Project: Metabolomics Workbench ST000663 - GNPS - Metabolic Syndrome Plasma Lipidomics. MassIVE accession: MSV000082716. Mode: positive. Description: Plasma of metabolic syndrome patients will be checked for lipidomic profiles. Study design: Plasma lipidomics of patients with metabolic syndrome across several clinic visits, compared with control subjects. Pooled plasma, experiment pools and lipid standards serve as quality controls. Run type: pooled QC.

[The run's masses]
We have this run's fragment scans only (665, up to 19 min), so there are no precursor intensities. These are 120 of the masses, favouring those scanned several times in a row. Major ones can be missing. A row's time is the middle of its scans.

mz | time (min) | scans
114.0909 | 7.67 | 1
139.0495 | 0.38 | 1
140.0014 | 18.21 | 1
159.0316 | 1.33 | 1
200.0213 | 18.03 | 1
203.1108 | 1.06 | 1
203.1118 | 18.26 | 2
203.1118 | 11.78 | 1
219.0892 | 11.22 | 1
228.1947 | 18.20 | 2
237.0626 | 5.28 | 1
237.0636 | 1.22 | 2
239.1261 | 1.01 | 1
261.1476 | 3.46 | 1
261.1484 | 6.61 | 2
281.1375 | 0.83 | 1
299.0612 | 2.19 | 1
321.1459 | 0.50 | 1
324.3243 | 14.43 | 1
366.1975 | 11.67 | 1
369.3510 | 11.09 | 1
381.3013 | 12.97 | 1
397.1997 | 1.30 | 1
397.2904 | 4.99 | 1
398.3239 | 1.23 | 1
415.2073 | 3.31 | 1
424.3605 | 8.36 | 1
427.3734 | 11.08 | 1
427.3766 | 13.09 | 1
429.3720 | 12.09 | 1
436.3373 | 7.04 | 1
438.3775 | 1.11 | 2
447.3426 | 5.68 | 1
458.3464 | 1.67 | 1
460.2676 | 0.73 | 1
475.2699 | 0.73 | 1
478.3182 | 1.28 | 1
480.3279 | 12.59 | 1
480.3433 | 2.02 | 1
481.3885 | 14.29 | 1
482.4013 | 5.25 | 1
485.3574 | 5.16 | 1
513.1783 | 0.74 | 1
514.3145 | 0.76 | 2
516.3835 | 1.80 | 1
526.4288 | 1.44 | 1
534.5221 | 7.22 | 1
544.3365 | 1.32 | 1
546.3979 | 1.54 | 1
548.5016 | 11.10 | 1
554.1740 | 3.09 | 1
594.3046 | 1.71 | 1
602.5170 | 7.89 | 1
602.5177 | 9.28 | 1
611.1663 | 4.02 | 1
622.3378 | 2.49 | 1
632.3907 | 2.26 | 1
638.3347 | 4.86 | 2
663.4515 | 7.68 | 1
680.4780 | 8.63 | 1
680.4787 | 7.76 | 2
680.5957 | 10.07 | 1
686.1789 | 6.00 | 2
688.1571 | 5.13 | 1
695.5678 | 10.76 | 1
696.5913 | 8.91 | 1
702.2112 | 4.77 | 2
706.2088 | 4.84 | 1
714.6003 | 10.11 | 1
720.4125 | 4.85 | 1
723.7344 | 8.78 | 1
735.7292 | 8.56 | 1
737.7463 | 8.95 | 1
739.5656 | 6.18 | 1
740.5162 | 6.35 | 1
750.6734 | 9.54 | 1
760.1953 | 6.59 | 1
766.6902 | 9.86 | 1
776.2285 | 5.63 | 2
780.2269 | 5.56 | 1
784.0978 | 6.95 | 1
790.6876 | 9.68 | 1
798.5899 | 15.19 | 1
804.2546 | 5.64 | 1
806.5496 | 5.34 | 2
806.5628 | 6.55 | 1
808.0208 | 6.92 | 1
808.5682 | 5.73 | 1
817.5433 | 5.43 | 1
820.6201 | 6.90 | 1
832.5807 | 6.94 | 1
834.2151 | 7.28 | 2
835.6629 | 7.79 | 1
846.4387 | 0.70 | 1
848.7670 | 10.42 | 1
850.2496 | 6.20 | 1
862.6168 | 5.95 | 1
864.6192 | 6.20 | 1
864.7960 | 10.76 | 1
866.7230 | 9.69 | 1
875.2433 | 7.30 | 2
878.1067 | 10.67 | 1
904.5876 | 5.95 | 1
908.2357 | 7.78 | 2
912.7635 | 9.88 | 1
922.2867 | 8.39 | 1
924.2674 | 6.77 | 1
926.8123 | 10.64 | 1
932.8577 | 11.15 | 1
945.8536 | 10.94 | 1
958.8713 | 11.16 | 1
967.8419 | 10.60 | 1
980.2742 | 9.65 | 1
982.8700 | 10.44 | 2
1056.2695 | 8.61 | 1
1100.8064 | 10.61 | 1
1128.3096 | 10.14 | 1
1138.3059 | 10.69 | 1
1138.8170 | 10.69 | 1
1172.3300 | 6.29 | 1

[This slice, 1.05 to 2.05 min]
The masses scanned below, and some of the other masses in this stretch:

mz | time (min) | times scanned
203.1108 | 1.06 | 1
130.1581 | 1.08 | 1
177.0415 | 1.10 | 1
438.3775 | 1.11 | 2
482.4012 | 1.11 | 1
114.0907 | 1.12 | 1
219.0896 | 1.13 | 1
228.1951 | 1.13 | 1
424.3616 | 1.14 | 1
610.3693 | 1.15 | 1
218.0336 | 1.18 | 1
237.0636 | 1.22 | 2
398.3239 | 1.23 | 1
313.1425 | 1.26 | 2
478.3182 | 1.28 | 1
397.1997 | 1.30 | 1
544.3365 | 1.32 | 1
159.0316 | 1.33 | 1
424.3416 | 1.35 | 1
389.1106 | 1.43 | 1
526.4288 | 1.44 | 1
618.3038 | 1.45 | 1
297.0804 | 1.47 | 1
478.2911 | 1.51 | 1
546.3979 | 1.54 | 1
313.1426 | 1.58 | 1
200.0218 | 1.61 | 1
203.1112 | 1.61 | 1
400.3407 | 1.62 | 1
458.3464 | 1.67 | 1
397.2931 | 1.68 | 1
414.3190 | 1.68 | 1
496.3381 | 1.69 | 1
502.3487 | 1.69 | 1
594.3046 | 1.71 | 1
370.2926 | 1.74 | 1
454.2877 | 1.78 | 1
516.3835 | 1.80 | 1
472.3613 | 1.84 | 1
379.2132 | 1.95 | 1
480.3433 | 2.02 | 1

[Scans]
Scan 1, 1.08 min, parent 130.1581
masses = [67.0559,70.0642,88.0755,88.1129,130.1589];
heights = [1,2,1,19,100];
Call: The ion is C8H20N+. Likely class: Organonitrogen compounds.
Fragment ions: 130.1589 = C8H20N+ (precursor) | 88.1129 = C5H14N+ (loss of C3H6)

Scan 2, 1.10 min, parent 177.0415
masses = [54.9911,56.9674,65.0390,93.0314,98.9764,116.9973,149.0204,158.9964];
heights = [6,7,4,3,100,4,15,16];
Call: Reads as metal adduct ion.

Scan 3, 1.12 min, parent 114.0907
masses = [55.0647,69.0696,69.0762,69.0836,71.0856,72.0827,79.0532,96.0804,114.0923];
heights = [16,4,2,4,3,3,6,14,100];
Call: Ion C6H12NO+, likely [M+H]+ of C6H11NO; structure open.
Ranked candidates: Caprolactam, OC1=NCCCCC1 as [M+H]+, p=0.46 | Aminocaproic acid, NCCCCCC(=O)O as [M+H-H2O]+, p=0.08 | Cyclohexanone oxime, ON=C1CCCCC1 as [M+H]+, p=0.05 | other, p=0.41
Fragment ions: 114.0923 = C6H12NO+ (precursor) | 96.0804 = C6H10N+ (loss of H2O) | 79.0532 = C6H7+ (loss of H2O + NH3) | 71.0856 = C5H11+ (loss of HNCO) | 69.0696 = C5H9+ (loss of CH3NO)

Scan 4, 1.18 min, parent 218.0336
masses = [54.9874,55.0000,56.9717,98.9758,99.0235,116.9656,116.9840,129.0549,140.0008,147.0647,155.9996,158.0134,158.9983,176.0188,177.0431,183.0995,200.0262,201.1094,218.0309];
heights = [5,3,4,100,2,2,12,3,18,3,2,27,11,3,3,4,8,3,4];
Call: Probably not a sample metabolite as such: calcium adduct ion, CaC6H12NO5+.

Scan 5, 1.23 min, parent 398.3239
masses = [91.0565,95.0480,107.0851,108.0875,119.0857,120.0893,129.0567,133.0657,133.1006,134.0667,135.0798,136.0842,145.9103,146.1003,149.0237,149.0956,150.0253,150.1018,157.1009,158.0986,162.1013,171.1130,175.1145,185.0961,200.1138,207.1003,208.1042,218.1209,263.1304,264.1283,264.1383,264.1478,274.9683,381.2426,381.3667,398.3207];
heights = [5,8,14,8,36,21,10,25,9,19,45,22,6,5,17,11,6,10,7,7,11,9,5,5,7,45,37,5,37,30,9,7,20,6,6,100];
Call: Ion formula probably C23H44NO4+.

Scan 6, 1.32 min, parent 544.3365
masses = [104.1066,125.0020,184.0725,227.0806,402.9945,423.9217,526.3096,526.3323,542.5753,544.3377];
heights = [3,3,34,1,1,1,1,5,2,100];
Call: Level 3: LPC 20:4 | C28H50NO7P | [M+H]+. Double-bond position and branching are not determined.
Fragment ions: 544.3377 = C28H51NO7P+ (precursor) | 526.3323 = C28H49NO6P+ (loss of H2O) | 184.0725 = C5H15NO4P+ | 104.1066 = C5H14NO+

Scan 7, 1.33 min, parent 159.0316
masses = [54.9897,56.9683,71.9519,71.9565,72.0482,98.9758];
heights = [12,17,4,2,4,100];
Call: Reads as inorganic or metal-containing ion.

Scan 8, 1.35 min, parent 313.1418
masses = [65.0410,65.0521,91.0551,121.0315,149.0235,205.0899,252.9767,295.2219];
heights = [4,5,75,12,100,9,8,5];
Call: [M+H]+ of C19H20O4: Benzyl butyl phthalate, CCCCOC(=O)c1ccccc1C(=O)OCc1ccccc1, or an isomer much like it. Likely class: Benzene and substituted derivatives.
Ranked candidates for C19H20O4 [M+H]+: Benzyl butyl phthalate, CCCCOC(=O)c1ccccc1C(=O)OCc1ccccc1, p=0.42 | other, p=0.58
Fragment ions: 149.0235 = C8H5O3+ | 91.0551 = C7H7+

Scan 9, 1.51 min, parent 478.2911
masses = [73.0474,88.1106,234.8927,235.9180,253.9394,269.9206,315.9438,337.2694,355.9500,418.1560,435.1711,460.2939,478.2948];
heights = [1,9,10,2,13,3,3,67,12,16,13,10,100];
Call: Ion formula probably C23H45NO7P+.

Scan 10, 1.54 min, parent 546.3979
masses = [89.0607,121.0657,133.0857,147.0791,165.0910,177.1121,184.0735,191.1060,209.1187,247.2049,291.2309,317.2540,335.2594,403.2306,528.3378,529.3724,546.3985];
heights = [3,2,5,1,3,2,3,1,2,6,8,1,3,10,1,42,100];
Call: Ion C29H56NO8+, likely [M+NH4]+ of C29H52O8; structure open. Likely class: Benzene and substituted derivatives.
Ranked candidates for C29H52O8 [M+NH4]+: CCCCCCC(C)(C)c1ccc(OCCOCCOCCOCCOCCOCCOCCO)cc1, p=0.31 | CCCCCCCCCc1ccc(OCCOCCOCCOCCOCCOCCOCCO)cc1, p=0.15 | CCC(C)CCC(CC)c1ccc(OCCOCCOCCOCCOCCOCCOCCO)cc1, p=0.05 | CC(C)CCCCCCc1ccc(OCCOCCOCCOCCOCCOCCOCCO)cc1, p=0.04 | other, p=0.45
Fragment ions: 546.3985 = C29H56NO8+ (precursor) | 529.3724 = C29H53O8+ (loss of NH3) | 403.2306 = C20H35O8+ | 291.2309 = C19H31O2+ | 247.2049 = C17H27O+ | 165.0910 = C10H13O2+ | 121.0657 = C8H9O+

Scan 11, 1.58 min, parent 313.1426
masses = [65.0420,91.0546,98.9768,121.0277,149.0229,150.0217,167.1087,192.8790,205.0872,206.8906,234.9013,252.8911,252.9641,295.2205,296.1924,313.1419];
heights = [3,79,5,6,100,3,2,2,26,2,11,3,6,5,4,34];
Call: Ranked ion formulas (unconfirmed): C19H21O4+, score 0.91. Top candidate: [M+H]+ of C19H20O4. If C19H21O4+: fragments: 205.0872 C12H13O3+, 149.0229 C8H5O3+, 121.0277 C7H5O2+, 91.0546 C7H7+. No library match.

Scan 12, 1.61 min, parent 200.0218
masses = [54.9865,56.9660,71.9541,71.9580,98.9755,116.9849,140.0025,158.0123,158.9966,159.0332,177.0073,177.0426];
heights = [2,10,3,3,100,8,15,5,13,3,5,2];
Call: Probably not a sample metabolite as such: calcium adduct ion, CaC6H10NO4+.

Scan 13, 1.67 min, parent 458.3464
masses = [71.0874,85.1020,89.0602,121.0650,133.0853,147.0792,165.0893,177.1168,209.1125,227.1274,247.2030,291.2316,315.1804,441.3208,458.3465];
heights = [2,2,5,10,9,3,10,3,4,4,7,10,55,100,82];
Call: Ion C25H48NO6+, likely [M+NH4]+ of C25H44O6; structure open. Likely class: Benzene and substituted derivatives.
Ranked candidates for C25H44O6 [M+NH4]+: CCCCCCC(C)(C)c1ccc(OCCOCCOCCOCCOCCO)cc1, p=0.50 | CCCCCCCCCc1ccc(OCCOCCOCCOCCOCCO)cc1, p=0.06 | CCC(C)CCC(CC)c1ccc(OCCOCCOCCOCCOCCO)cc1, p=0.04 | CCCCCC(C)(CC)c1ccc(OCCOCCOCCOCCOCCO)cc1, p=0.04 | other, p=0.36
Fragment ions: 458.3465 = C25H48NO6+ (precursor) | 441.3208 = C25H45O6+ (loss of NH3) | 315.1804 = C16H27O6+ | 121.0650 = C8H9O+

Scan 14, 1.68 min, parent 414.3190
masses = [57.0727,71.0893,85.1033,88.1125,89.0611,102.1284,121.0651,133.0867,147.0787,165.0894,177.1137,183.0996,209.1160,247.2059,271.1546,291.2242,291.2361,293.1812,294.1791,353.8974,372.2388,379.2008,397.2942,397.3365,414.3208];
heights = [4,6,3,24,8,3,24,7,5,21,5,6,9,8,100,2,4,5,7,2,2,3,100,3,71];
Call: The ion is C23H44NO5+.
Fragment ions: 414.3208 = C23H44NO5+ (precursor) | 397.2942 = C23H41O5+ (loss of NH3) | 271.1546 = C14H23O5+ | 209.1160 = C12H17O3+ | 121.0651 = C8H9O+

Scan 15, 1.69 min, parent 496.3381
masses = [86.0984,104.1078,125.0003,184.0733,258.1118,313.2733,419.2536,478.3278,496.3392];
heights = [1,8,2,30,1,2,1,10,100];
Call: Lipid: LPC 16:0 (C24H50NO7P, [M+H]+).
Fragment ions: 496.3392 = C24H51NO7P+ (precursor) | 478.3278 = C24H49NO6P+ (loss of H2O) | 313.2733 = C19H37O3+ | 184.0733 = C5H15NO4P+ | 125.0003 = C2H6O4P+ | 104.1078 = C5H14NO+

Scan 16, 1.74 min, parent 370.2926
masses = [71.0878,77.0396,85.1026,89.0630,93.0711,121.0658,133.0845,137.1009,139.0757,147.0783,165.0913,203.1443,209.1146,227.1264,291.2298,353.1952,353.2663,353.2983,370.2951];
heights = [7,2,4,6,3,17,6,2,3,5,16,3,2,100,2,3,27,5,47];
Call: Ion C21H40NO4+, likely [M+NH4]+ of C21H36O4; structure open.
Ranked candidates for C21H36O4 [M+NH4]+: CCCCCCC(C)(C)c1ccc(OCCOCCOCCO)cc1, p=0.43 | 2-[2-[2-(4-nonylphenoxy)ethoxy]ethoxy]ethanol, CCCCCCCCCc1ccc(OCCOCCOCCO)cc1, p=0.03 | other, p=0.54
Fragment ions: 370.2951 = C21H40NO4+ (precursor) | 353.2663 = C21H37O4+ (loss of NH3) | 227.1264 = C12H19O4+ | 165.0913 = C10H13O2+ | 121.0658 = C8H9O+

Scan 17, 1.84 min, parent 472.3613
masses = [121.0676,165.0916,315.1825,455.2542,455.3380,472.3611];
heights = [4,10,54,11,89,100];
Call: Ion C26H50NO6+, likely [M+NH4]+ of C26H46O6; structure open. Likely class: Benzene and substituted derivatives.
Fragment ions: 472.3611 = C26H50NO6+ (precursor) | 455.3380 = C26H47O6+ (loss of NH3) | 165.0916 = C10H13O2+

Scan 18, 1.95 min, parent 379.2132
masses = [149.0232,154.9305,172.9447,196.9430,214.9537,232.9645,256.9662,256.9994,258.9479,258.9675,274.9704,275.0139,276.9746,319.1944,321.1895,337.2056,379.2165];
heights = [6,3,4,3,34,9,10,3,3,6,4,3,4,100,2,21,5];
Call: Precursor loses C2H2O to 337.2056, C2H4O2 to 319.1944. Formula: undetermined. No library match.

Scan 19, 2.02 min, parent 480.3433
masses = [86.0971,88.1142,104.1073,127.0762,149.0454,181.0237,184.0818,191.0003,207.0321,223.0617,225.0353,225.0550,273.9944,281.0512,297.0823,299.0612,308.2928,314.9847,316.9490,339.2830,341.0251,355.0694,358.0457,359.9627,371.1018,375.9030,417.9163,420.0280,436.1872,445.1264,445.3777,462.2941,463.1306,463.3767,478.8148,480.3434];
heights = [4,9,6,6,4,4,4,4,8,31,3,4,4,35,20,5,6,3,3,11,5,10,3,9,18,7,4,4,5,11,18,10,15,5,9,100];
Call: Fragments with one fitting formula: 127.0762 C7H11O2+, 104.1073 C5H14NO+, 86.0971 C5H12N+. Often a marker: 104.1073 (choline); isomers are possible. Formula: undetermined. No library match.

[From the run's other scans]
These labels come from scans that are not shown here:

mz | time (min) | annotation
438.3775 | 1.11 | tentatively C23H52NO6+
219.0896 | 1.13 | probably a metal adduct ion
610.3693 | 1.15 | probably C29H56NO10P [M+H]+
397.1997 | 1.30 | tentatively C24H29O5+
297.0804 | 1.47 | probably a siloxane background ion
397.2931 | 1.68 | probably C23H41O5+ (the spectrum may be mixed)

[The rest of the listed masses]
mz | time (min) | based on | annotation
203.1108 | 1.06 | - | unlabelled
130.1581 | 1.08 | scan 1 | C8H20N+
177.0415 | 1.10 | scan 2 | probably a metal adduct ion
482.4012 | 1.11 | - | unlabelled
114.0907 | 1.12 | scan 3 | probably C6H11NO [M+H]+
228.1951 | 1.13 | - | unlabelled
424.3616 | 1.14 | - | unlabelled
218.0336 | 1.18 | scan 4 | probably a calcium adduct ion
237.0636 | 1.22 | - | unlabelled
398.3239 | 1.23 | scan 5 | tentatively C23H44NO4+
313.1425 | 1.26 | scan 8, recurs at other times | Benzyl butyl phthalate or an isomer, C19H20O4 [M+H]+, usually a lab contaminant (perhaps background, or a peak's tail)
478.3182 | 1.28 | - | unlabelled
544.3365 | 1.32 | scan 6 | LPC 20:4, C28H50NO7P [M+H]+
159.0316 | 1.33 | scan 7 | probably an inorganic or metal-containing ion
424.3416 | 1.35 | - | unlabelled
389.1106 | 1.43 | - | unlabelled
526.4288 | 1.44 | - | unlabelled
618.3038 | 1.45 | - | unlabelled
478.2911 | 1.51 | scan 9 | tentatively C23H45NO7P+
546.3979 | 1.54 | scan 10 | probably C29H52O8 [M+NH4]+
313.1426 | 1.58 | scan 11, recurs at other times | unlabelled (perhaps background, or a peak's tail)
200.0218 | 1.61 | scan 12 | probably a calcium adduct ion
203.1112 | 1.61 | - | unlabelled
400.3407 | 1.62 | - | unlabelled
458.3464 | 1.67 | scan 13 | probably C25H44O6 [M+NH4]+
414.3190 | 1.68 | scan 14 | C23H44NO5+
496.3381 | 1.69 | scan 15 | LPC 16:0, C24H50NO7P [M+H]+
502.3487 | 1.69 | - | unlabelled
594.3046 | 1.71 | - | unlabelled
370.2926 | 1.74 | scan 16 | probably C21H36O4 [M+NH4]+
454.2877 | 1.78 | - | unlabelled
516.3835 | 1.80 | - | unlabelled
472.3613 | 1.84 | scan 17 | probably C26H46O6 [M+NH4]+
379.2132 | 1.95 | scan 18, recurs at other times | unlabelled (perhaps background, or a peak's tail)
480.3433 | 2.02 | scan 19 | unlabelled